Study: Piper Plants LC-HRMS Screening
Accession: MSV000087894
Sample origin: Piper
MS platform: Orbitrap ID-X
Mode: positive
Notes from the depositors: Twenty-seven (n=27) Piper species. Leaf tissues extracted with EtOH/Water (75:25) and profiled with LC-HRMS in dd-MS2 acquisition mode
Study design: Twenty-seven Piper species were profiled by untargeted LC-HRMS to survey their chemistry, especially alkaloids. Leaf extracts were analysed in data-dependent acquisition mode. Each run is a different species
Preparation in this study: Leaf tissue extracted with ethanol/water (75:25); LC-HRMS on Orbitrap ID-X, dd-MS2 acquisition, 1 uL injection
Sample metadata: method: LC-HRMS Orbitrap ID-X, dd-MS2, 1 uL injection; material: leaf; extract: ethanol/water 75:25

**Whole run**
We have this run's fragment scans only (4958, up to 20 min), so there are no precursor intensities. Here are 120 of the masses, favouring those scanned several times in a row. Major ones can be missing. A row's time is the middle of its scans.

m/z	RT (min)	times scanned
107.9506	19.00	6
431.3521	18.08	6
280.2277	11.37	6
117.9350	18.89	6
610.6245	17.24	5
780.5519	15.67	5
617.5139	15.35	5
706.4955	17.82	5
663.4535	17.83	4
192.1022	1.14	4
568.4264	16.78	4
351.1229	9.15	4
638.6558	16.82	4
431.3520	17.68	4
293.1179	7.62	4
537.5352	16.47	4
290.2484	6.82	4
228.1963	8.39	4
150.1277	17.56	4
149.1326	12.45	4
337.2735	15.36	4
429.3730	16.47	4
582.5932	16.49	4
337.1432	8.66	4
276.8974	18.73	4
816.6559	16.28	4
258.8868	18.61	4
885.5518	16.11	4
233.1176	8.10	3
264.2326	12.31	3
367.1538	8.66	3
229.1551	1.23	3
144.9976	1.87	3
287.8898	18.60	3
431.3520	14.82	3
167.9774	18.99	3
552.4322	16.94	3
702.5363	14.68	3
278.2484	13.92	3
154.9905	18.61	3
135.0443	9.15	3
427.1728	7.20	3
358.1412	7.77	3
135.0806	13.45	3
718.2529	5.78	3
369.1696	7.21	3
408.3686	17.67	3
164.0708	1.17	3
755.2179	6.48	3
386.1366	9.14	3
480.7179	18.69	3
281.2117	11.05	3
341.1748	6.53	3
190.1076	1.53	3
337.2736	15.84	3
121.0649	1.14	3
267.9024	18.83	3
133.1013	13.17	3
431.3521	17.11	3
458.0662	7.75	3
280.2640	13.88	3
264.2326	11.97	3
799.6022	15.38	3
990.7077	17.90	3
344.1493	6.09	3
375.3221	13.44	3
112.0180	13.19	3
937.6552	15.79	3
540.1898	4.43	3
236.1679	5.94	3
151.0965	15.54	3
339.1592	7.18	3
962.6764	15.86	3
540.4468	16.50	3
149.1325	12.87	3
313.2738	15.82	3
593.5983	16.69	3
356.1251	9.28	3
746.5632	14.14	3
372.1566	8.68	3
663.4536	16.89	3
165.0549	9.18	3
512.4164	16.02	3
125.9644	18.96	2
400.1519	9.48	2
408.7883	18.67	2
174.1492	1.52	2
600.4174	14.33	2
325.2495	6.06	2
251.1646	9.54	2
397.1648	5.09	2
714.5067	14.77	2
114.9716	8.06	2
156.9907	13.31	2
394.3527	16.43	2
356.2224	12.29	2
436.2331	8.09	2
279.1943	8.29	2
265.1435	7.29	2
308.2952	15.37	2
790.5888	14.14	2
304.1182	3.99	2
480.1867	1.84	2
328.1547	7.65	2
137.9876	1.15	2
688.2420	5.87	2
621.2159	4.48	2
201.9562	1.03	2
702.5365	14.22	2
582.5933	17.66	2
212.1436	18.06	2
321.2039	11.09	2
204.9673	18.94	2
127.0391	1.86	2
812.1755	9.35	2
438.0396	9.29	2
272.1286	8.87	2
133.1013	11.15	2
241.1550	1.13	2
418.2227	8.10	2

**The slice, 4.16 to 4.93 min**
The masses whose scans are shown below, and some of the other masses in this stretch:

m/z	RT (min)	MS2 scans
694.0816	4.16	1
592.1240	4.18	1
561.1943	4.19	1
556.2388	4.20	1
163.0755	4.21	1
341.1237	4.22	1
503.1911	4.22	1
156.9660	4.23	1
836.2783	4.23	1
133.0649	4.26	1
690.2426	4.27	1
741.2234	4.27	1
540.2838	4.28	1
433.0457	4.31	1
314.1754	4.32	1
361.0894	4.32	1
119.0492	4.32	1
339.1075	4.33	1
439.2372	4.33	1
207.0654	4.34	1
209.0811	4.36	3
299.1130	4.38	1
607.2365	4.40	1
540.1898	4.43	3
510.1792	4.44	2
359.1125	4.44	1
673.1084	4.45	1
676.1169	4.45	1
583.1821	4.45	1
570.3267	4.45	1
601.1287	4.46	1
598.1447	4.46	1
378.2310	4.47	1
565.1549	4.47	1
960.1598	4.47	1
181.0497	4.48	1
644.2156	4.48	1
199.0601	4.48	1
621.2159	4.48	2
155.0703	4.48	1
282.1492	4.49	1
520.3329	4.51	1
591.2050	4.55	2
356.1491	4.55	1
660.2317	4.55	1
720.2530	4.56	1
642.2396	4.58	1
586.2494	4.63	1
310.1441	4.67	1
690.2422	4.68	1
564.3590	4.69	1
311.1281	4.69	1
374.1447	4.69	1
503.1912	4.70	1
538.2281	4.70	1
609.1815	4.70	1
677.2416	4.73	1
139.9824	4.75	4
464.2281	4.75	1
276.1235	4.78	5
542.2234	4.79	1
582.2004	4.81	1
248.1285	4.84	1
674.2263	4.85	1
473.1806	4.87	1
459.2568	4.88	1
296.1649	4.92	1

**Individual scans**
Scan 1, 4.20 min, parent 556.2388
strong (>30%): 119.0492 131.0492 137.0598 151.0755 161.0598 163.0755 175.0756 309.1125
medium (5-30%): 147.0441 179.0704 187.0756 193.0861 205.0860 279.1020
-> [M+NH4]+ of C26H34O12; a weak lead is COc1cc(C(OC2OC(CO)C(O)C(O)C2O)C(CO)Oc2ccc(C=CCO)cc2OC)ccc1O or something close to it. (p = 0.53).
Assigned peaks:
- 119.0492 = C8H7O+
- 131.0492 = C9H7O+
- 137.0598 = C8H9O2+
- 147.0441 = C9H7O2+
- 151.0755 = C9H11O2+
- 161.0598 = C10H9O2+
- 163.0755 = C10H11O2+
- 175.0756 = C11H11O2+
- 179.0704 = C10H11O3+
- 187.0756 = C12H11O2+
- 193.0861 = C11H13O3+
- 205.0860 = C12H13O3+
- 279.1020 = C18H15O3+

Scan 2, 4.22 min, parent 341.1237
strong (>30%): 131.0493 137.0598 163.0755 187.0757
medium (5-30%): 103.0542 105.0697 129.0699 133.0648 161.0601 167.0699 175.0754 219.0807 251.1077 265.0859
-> Tentative composition C16H21O8+. (p = 0.74).
Assigned peaks:
- 103.0542 = C8H7+
- 105.0697 = C8H9+
- 129.0699 = C10H9+
- 131.0493 = C9H7O+
- 133.0648 = C9H9O+
- 137.0598 = C8H9O2+
- 161.0601 = C10H9O2+
- 163.0755 = C10H11O2+
- 167.0699 = C9H11O3+
- 175.0754 = C11H11O2+
- 187.0757 = C12H11O2+

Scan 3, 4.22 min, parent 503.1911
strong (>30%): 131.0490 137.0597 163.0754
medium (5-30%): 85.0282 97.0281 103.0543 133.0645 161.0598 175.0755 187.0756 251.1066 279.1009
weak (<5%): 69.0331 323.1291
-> Elutes with scan 1, and the two masses fit one molecule, C26H34O12, as [M+NH4]+ there and [M+H-2H2O]+ here. The ion is then C26H31O10+.
Assigned peaks:
- 85.0282 = C4H5O2+
- 97.0281 = C5H5O2+
- 103.0543 = C8H7+
- 131.0490 = C9H7O+
- 133.0645 = C9H9O+
- 137.0597 = C8H9O2+
- 161.0598 = C10H9O2+
- 163.0754 = C10H11O2+
- 175.0755 = C11H11O2+
- 187.0756 = C12H11O2+
- 251.1066 = C17H15O2+
- 279.1009 = C18H15O3+

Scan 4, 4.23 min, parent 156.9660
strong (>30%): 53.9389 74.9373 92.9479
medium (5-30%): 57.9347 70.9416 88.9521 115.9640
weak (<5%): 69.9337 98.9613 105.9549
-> Likely inorganic or metal-containing ion. (p = 0.80)

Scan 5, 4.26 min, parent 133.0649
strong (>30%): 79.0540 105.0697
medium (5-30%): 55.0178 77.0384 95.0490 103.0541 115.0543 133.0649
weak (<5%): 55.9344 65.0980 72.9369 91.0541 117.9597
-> Composition C9H9O+; not identified further. (p = 1.00).
Assigned peaks:
- 55.0178 = C3H3O+
- 77.0384 = C6H5+
- 79.0540 = C6H7+
- 91.0541 = C7H7+
- 95.0490 = C6H7O+
- 103.0541 = C8H7+
- 105.0697 = C8H9+
- 115.0543 = C9H7+
- 133.0649 = precursor

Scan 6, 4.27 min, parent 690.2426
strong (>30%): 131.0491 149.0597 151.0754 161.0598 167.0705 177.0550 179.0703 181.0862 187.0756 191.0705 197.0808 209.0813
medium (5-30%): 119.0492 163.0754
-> Small ions: 167.0705 C9H11O3+, 151.0754 C9H11O2+. No confident formula. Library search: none.

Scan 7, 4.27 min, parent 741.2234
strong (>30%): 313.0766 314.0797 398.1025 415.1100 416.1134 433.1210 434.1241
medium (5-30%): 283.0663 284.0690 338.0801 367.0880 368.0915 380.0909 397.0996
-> Composition C33H41O19+; not identified further.

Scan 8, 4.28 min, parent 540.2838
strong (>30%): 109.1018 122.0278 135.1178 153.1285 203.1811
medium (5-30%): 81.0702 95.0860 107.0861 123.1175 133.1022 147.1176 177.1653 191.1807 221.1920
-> Small ions: 95.0860 C7H11+, 81.0702 C6H9+. No confident formula. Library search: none.

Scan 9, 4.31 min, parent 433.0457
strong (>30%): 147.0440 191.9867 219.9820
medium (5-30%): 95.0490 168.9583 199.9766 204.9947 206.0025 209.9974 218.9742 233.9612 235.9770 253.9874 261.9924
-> Likely metal adduct ion. (p = 0.61)

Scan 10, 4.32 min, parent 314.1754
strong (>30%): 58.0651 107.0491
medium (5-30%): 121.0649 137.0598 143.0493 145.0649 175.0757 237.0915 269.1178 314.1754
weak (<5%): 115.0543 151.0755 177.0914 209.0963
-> [M]+ of C19H24NO3: Lotusine, COc1cc2c(cc1O)CC[N+](C)(C)C2Cc1ccc(O)cc1, or an isomer much like it. (p = 0.93).
Structure candidates, most likely first:
- 0.27 Lotusine, COc1cc2c(cc1O)CC[N+](C)(C)C2Cc1ccc(O)cc1 as [M]+
- 0.12 Magnocurarine, COc1cc2c(cc1O)C(Cc1ccc([O-])cc1)[N+](C)(C)CC2 as [M]+
- 0.08 Oblongine, COc1ccc2c(c1O)C(Cc1ccc(O)cc1)[N+](C)(C)CC2 as [M]+
- 0.53 not listed
Assigned peaks:
- 58.0651 = C3H8N+
- 107.0491 = C7H7O+
- 121.0649 = C8H9O+
- 137.0598 = C8H9O2+
- 143.0493 = C10H7O+
- 145.0649 = C10H9O+
- 175.0757 = C11H11O2+
- 209.0963 = C15H13O+
- 237.0915 = C16H13O2+
- 269.1178 = C17H17O3+
- 314.1754 = precursor

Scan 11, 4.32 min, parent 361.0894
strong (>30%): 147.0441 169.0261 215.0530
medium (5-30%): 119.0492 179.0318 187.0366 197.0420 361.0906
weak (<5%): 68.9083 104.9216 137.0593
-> Tentative: 1,3,4-trihydroxy-5-[(E)-3-(4-hydroxyphenyl)prop-2-enoyl]oxycyclohexane-1-carboxylic acid (C16H18O8, [M+Na]+), O=C(C=Cc1ccc(O)cc1)OC1CC(O)(C(=O)O)CC(O)C1O, or a close isomer.
Assigned peaks:
- 119.0492 = C8H7O+
- 147.0441 = C9H7O2+
- 169.0261 = C9H6NaO2+
- 179.0318 = C7H8NaO4+
- 187.0366 = C9H8NaO3+
- 197.0420 = C7H10NaO5+
- 215.0530 = C7H12NaO6+
- 361.0906 = precursor

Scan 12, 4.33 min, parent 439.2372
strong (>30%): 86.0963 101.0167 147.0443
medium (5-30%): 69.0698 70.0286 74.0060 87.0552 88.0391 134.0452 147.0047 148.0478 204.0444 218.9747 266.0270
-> Small ions: 88.0391 C3H6NO2+, 87.0552 C3H7N2O+, 86.0963 C5H12N+, 70.0286 C3H4NO+, 69.0698 C5H9+. No confident formula. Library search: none.

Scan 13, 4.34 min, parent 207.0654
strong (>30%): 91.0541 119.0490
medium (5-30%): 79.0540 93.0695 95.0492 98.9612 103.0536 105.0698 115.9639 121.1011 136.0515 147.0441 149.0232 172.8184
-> Composition C11H11O4+; not identified further. (p = 1.00). Likely class: Cinnamic acids and derivatives.
Assigned peaks:
- 79.0540 = C6H7+
- 91.0541 = C7H7+
- 93.0695 = C7H9+
- 95.0492 = C6H7O+
- 103.0536 = C8H7+
- 105.0698 = C8H9+
- 119.0490 = C8H7O+
- 147.0441 = C9H7O2+
- 149.0232 = C8H5O3+

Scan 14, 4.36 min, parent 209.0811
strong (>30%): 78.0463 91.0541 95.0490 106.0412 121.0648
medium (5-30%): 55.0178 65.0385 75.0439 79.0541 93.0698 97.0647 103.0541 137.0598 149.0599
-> Composition C11H13O4+; not identified further. (p = 1.00).
Assigned peaks:
- 55.0178 = C3H3O+
- 65.0385 = C5H5+
- 75.0439 = C3H7O2+
- 78.0463 = C6H6+•
- 79.0541 = C6H7+
- 91.0541 = C7H7+
- 93.0698 = C7H9+
- 95.0490 = C6H7O+
- 97.0647 = C6H9O+
- 103.0541 = C8H7+
- 106.0412 = C7H6O+•
- 121.0648 = C8H9O+
- 137.0598 = C8H9O2+
- 149.0599 = C9H9O2+

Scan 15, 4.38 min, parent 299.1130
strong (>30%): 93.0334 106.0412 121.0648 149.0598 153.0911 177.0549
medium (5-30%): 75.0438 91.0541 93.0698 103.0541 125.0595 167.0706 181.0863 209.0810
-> C14H19O7+; most likely C14H18O7 as [M+H]+. No structure assigned. (p = 0.96).
Assigned peaks:
- 75.0438 = C3H7O2+
- 91.0541 = C7H7+
- 93.0334 = C6H5O+
- 93.0698 = C7H9+
- 103.0541 = C8H7+
- 106.0412 = C7H6O+•
- 121.0648 = C8H9O+
- 125.0595 = C7H9O2+
- 149.0598 = C9H9O2+
- 153.0911 = C9H13O2+
- 167.0706 = C9H11O3+
- 177.0549 = C10H9O3+
- 181.0863 = C10H13O3+
- 209.0810 = C11H13O4+

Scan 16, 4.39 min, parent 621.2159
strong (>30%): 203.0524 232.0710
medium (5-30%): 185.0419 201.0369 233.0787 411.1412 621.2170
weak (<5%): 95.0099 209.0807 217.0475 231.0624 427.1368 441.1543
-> C28H38NaO14+; most likely C28H38O14 as [M+Na]+. No structure assigned. (p = 1.00).
Structure candidates for C28H38O14 [M+Na]+, most likely first:
- 0.49 COc1cc(C(OC2OC(CO)C(O)C(O)C2O)C(CO)Oc2c(OC)cc(C=CCO)cc2OC)cc(OC)c1O
- 0.10 COc1cc(C(O)C(COC2OC(CO)C(O)C(O)C2O)Oc2c(OC)cc(CC=CO)cc2OC)cc(OC)c1O
- 0.04 COc1cc(C(O)C(COC2C(O)OC(CO)C(O)C2O)Oc2c(OC)cc(C=CCO)cc2OC)cc(OC)c1O
- 0.37 not listed
Assigned peaks:
- 185.0419 = C6H10NaO5+
- 201.0369 = C6H10NaO6+
- 203.0524 = C6H12NaO6+
- 232.0710 = C11H13NaO4+•
- 233.0787 = C11H14NaO4+
- 411.1412 = C21H24NaO7+
- 621.2170 = precursor

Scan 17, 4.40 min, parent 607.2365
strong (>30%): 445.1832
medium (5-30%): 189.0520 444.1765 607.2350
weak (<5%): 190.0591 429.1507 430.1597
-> C28H40NaO13+; most likely C28H40O13 as [M+Na]+. No structure assigned. (p = 0.96).
Structure candidates for C28H40O13 [M+Na]+, most likely first:
- 0.45 COc1cc(CC(CO)C(CO)Cc2cc(OC)c(OC3OC(CO)C(O)C(O)C3O)c(OC)c2)cc(OC)c1O
- 0.04 COCC(Cc1cc(OC)c(O)c(OC)c1)C(COC1OC(CO)C(O)C(O)C1O)Cc1cc(O)c(O)c(OC)c1
- 0.03 COc1cc(CC(CO)C(COC2OC(CO)C(O)C(O)C2O)Cc2cc(OC)c(O)c(OC)c2)cc(OC)c1O
- 0.48 not listed
Assigned peaks:
- 189.0520 = C9H10NaO3+
- 444.1765 = C22H29NaO8+•
- 445.1832 = C22H30NaO8+
- 607.2350 = precursor

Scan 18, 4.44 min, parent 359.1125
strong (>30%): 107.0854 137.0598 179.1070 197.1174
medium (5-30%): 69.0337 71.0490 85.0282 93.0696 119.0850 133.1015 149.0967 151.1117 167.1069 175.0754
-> Tentative composition C19H19O7+. This scan alone may not settle the call. (p = 0.90).
Assigned peaks:
- 69.0337 = C4H5O+
- 71.0490 = C4H7O+
- 85.0282 = C4H5O2+
- 93.0696 = C7H9+
- 107.0854 = C8H11+
- 119.0850 = C9H11+
- 133.1015 = C10H13+
- 137.0598 = C8H9O2+
- 149.0967 = C10H13O+
- 175.0754 = C11H11O2+
- 179.1070 = C11H15O2+

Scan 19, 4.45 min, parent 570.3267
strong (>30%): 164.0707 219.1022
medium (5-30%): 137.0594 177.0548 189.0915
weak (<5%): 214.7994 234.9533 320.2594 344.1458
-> Ranked ion formulas (unconfirmed): C29H48NO10+, score 0.40. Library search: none.

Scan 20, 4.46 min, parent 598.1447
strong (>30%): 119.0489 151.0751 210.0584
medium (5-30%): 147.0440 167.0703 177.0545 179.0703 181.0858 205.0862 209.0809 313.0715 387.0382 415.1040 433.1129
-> Small ions: 167.0703 C9H11O3+. No confident formula. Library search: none.

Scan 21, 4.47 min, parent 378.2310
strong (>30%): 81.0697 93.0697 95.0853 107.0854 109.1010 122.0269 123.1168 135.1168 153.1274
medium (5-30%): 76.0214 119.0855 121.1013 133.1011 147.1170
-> C18H36NO5S+; most likely C18H35NO5S as [M+H]+. No structure assigned. (p = 0.83).
Assigned peaks:
- 76.0214 = C2H6NS+
- 81.0697 = C6H9+
- 93.0697 = C7H9+
- 95.0853 = C7H11+
- 107.0854 = C8H11+
- 109.1010 = C8H13+
- 119.0855 = C9H11+
- 121.1013 = C9H13+
- 122.0269 = C3H8NO2S+
- 123.1168 = C9H15+
- 133.1011 = C10H13+
- 135.1168 = C10H15+
- 147.1170 = C11H15+
- 153.1274 = C10H17O+

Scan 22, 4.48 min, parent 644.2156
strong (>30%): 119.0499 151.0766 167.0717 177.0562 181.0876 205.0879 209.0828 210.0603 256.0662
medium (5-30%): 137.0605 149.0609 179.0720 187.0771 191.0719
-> No confident formula. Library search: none.

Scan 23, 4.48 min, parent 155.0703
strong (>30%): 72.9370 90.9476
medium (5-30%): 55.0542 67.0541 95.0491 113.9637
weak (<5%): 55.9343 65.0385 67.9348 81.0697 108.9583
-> Composition C8H11O3+; not identified further. Much of the strong signal is not assigned to this ion.

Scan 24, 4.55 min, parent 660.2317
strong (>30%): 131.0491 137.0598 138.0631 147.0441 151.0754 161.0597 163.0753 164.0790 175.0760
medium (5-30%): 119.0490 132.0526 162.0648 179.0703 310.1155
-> Small ions: 151.0754 C9H11O2+, 137.0598 C8H9O2+. Ranked ion formulas (unconfirmed): C36H35N3NaO8+, score 0.49. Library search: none.

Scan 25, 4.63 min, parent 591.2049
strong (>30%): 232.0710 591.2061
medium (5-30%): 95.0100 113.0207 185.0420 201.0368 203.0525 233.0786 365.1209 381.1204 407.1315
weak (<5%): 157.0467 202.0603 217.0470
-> C27H36NaO13+; most likely C27H36O13 as [M+Na]+. No structure assigned. (p = 0.96).
Structure candidates for C27H36O13 [M+Na]+, most likely first:
- 0.06 Citrusin B, COc1cc(C(O)C(CO)Oc2c(OC)cc(C=CCO)cc2OC)ccc1OC1OC(CO)C(O)C(O)C1O
- 0.05 COc1cc(C(O)C(COC2OC(CO)C(O)C(O)C2O)Oc2c(OC)cc(C=CCO)cc2OC)ccc1O
- 0.05 Guaiacylglycerol beta-sinapyl ether 7-O-glucoside, COc1cc(C(OC2OC(CO)C(O)C(O)C2O)C(CO)Oc2c(OC)cc(C=CCO)cc2OC)ccc1O
- 0.84 not listed
Assigned peaks:
- 95.0100 = C3H4NaO2+
- 113.0207 = C3H6NaO3+
- 185.0420 = C6H10NaO5+
- 201.0368 = C6H10NaO6+
- 203.0525 = C6H12NaO6+
- 232.0710 = C11H13NaO4+•
- 233.0786 = C11H14NaO4+
- 365.1209 = C16H22NaO8+
- 407.1315 = C18H24NaO9+
- 591.2061 = precursor

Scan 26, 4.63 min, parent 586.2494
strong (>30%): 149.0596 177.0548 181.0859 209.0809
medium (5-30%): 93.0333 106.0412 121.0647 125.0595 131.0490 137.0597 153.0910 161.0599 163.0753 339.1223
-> Appears at about the same time as scan 25, and the two masses fit one molecule, C27H36O13, as [M+Na]+ there and [M+NH4]+ here. [M+NH4]+ of C27H36O13; a weak lead is Citrusin B, COc1cc(C(O)C(CO)Oc2c(OC)cc(C=CCO)cc2OC)ccc1OC1OC(CO)C(O)C(O)C1O or something close to it. (p = 0.52).
Structure candidates for C27H36O13 [M+NH4]+, most likely first:
- 0.30 Citrusin B, COc1cc(C(O)C(CO)Oc2c(OC)cc(C=CCO)cc2OC)ccc1OC1OC(CO)C(O)C(O)C1O
- 0.11 Guaiacylglycerol beta-sinapyl ether 7-O-glucoside, COc1cc(C(OC2OC(CO)C(O)C(O)C2O)C(CO)Oc2c(OC)cc(C=CCO)cc2OC)ccc1O
- 0.03 COc1cc(C(O)C(CO)Oc2c(OC)cc(C=CCOC3OC(CO)C(O)C(O)C3O)cc2OC)ccc1O
- 0.56 not listed
Assigned peaks:
- 93.0333 = C6H5O+
- 106.0412 = C7H6O+•
- 121.0647 = C8H9O+
- 125.0595 = C7H9O2+
- 131.0490 = C9H7O+
- 137.0597 = C8H9O2+
- 149.0596 = C9H9O2+
- 153.0910 = C9H13O2+
- 161.0599 = C10H9O2+
- 163.0753 = C10H11O2+
- 177.0548 = C10H9O3+
- 181.0859 = C10H13O3+
- 209.0809 = C11H13O4+

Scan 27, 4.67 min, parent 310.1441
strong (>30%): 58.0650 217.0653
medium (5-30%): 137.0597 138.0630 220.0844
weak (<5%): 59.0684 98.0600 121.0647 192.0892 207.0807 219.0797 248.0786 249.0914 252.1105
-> C19H20NO3+; most likely C19H19NO3 as [M+H]+. No structure assigned. (p = 0.75).
Structure candidates, most likely first:
- 0.05 CC(=O)C1(O)C=CC2C3Cc4ccc(O)c5c4C2(CCN3C)C1O5 as [M+H-H2O]+
- 0.04 C[N+]1(C)CCc2cc3c(c4c2C1C(O)c1ccccc1-4)OCO3 as [M]+
- 0.04 6-Monoacetylmorphine, CC(=O)OC1C=CC2C3Cc4ccc(O)c5c4C2(CCN3C)C1O5 as [M+H-H2O]+
- 0.87 not listed
Assigned peaks:
- 58.0650 = C3H8N+
- 137.0597 = C8H9O2+
- 217.0653 = C16H9O+
- 249.0914 = C17H13O2+

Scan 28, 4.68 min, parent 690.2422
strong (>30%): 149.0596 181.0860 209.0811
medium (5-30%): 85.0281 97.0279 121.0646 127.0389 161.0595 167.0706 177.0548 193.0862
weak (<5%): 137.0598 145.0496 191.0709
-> Small ions: 167.0706 C9H11O3+, 127.0389 C6H7O3+, 121.0646 C8H9O+, 97.0279 C5H5O2+, 85.0281 C4H5O2+. No confident formula. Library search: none.

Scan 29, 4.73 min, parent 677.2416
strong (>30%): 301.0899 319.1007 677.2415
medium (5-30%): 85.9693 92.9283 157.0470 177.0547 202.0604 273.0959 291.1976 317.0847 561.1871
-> C31H42NaO15+; most likely C31H42O15 as [M+Na]+. No structure assigned. (p = 0.70).
Assigned peaks:
- 157.0470 = C5H10NaO4+
- 177.0547 = C10H9O3+
- 202.0604 = C10H11NaO3+•
- 273.0959 = C12H17O7+
- 301.0899 = C11H18NaO8+
- 317.0847 = C11H18NaO9+
- 319.1007 = C11H20NaO9+
- 677.2415 = precursor

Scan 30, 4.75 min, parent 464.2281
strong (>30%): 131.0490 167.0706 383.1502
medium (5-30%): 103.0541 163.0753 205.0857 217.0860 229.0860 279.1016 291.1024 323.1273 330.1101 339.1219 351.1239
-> C24H34NO8+; most likely C24H30O8 as [M+NH4]+. No structure assigned. (p = 0.86).
Assigned peaks:
- 103.0541 = C8H7+
- 131.0490 = C9H7O+
- 163.0753 = C10H11O2+
- 167.0706 = C9H11O3+
- 205.0857 = C12H13O3+
- 217.0860 = C13H13O3+
- 229.0860 = C14H13O3+
- 330.1101 = C18H18O6+•

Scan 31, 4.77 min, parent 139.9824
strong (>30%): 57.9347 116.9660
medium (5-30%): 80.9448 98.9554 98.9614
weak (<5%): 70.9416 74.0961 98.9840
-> Likely inorganic or metal-containing ion. (p = 0.80)

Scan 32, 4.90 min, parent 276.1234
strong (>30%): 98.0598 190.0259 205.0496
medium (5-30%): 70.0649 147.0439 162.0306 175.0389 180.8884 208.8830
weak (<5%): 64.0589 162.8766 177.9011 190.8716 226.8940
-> [M+H]+ of C15H17NO4; a weak lead is COc1cc2c(cc1C=CC(=O)N1CCCC1)OCO2 or something close to it. (p = 0.50).
Structure candidates for C15H17NO4 [M+H]+, most likely first:
- 0.20 COc1cc2c(cc1C=CC(=O)N1CCCC1)OCO2
- 0.05 COc1cc(C=CC(=O)N2CCCC2)cc2c1OCO2
- 0.75 not listed
Assigned peaks:
- 70.0649 = C4H8N+
- 98.0598 = C5H8NO+
- 147.0439 = C9H7O2+
- 175.0389 = C10H7O3+
- 190.0259 = C10H6O4+•
- 205.0496 = C11H9O4+

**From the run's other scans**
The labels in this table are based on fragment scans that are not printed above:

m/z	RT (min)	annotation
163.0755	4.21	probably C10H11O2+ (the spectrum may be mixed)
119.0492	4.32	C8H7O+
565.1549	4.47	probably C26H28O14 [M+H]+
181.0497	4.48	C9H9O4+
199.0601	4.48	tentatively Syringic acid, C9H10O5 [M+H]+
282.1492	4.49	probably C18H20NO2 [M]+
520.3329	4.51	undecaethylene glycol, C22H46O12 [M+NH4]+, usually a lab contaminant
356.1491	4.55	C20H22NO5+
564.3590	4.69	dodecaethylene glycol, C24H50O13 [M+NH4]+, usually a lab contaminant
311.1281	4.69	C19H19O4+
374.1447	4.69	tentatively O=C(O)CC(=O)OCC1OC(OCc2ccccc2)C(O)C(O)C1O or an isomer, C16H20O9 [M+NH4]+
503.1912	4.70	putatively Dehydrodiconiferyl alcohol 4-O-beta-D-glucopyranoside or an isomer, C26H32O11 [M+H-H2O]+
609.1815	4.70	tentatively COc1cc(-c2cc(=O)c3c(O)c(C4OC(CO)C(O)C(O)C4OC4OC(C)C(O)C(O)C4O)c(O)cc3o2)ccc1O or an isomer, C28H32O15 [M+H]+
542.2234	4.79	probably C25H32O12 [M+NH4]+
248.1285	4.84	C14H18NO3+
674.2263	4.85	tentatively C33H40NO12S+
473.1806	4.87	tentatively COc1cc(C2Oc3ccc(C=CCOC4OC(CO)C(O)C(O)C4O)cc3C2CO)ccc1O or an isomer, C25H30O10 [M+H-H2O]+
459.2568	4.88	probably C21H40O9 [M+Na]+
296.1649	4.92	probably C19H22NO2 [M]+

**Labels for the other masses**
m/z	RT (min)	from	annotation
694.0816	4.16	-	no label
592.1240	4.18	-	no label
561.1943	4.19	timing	probably [M+Na]+ of the molecule that gives 556.2388 (C26H34O12)
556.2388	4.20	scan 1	tentatively COc1cc(C(OC2OC(CO)C(O)C(O)C2O)C(CO)Oc2ccc(C=CCO)cc2OC)ccc1O or an isomer, C26H34O12 [M+NH4]+
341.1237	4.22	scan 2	tentatively C16H21O8+
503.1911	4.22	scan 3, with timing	probably [M+H-2H2O]+ of the molecule that gives 556.2388 (C26H34O12)
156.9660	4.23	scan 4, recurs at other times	probably an inorganic or metal-containing ion (perhaps background, or a peak's tail)
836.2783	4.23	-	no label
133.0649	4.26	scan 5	C9H9O+
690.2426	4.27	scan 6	no label
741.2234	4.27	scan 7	probably C33H41O19+
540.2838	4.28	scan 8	no label
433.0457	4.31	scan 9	probably a metal adduct ion
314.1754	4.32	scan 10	Lotusine or an isomer, C19H24NO3 [M]+
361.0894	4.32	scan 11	tentatively 1,3,4-trihydroxy-5-[(E)-3-(4-hydroxyphenyl)prop-2-enoyl]oxycyclohexane-1-carboxylic acid or an isomer, C16H18O8 [M+Na]+
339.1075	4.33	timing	probably [M+H]+ of the molecule that gives 361.0894 (C16H18O8)
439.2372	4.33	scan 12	no label
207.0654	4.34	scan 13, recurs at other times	C11H11O4+ (perhaps background, or a peak's tail)
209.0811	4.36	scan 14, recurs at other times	C11H13O4+ (perhaps background, or a peak's tail)
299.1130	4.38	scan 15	probably C14H18O7 [M+H]+
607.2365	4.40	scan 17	probably C28H40O13 [M+Na]+
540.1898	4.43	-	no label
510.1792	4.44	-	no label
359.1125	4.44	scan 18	tentatively C19H19O7+
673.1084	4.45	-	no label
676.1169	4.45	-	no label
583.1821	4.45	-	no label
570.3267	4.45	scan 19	no label
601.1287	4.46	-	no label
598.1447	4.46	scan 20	no label
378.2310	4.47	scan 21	probably C18H35NO5S [M+H]+
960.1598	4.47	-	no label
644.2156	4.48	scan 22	no label
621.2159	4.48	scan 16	probably C28H38O14 [M+Na]+
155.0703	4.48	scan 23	probably C8H11O3+ (the spectrum may be mixed)
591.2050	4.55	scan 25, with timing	probably [M+Na]+ of the molecule that gives 586.2494 (tentatively Citrusin B or an isomer)
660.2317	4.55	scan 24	no label
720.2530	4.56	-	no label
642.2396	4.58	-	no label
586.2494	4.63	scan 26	tentatively Citrusin B or an isomer, C27H36O13 [M+NH4]+
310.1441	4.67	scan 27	probably C19H19NO3 [M+H]+
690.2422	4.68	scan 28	no label
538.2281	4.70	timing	probably [M+NH4]+ of the molecule that gives 503.1912 (C26H32O11)
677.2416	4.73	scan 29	probably C31H42O15 [M+Na]+
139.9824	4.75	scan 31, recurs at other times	probably an inorganic or metal-containing ion (perhaps background, or a peak's tail)
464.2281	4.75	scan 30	probably C24H30O8 [M+NH4]+
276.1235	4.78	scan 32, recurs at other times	tentatively COc1cc2c(cc1C=CC(=O)N1CCCC1)OCO2 or an isomer, C15H17NO4 [M+H]+ (perhaps background, or a peak's tail)
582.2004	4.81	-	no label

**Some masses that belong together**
- At 4.20 min, 3 masses probably come from one molecule, tentatively COc1cc(C(OC2OC(CO)C(O)C(O)C2O)C(CO)Oc2ccc(C=CCO)cc2OC)ccc1O or an isomer (C26H34O12): 556.2388 [M+NH4]+, 561.1943 [M+Na]+ and 503.1911 [M+H-2H2O]+.
- At 4.32 min, 2 masses probably come from one molecule, tentatively 1,3,4-trihydroxy-5-[(E)-3-(4-hydroxyphenyl)prop-2-enoyl]oxycyclohexane-1-carboxylic acid or an isomer (C16H18O8): 361.0894 [M+Na]+ and 339.1075 [M+H]+.
- At 4.63 min, 2 masses probably come from one molecule, tentatively Citrusin B or an isomer (C27H36O13): 586.2494 [M+NH4]+ and 591.2050 [M+Na]+.
- At 4.70 min, 2 masses probably come from one molecule, putatively Dehydrodiconiferyl alcohol 4-O-beta-D-glucopyranoside or an isomer (C26H32O11): 503.1912 [M+H-H2O]+ and 538.2281 [M+NH4]+.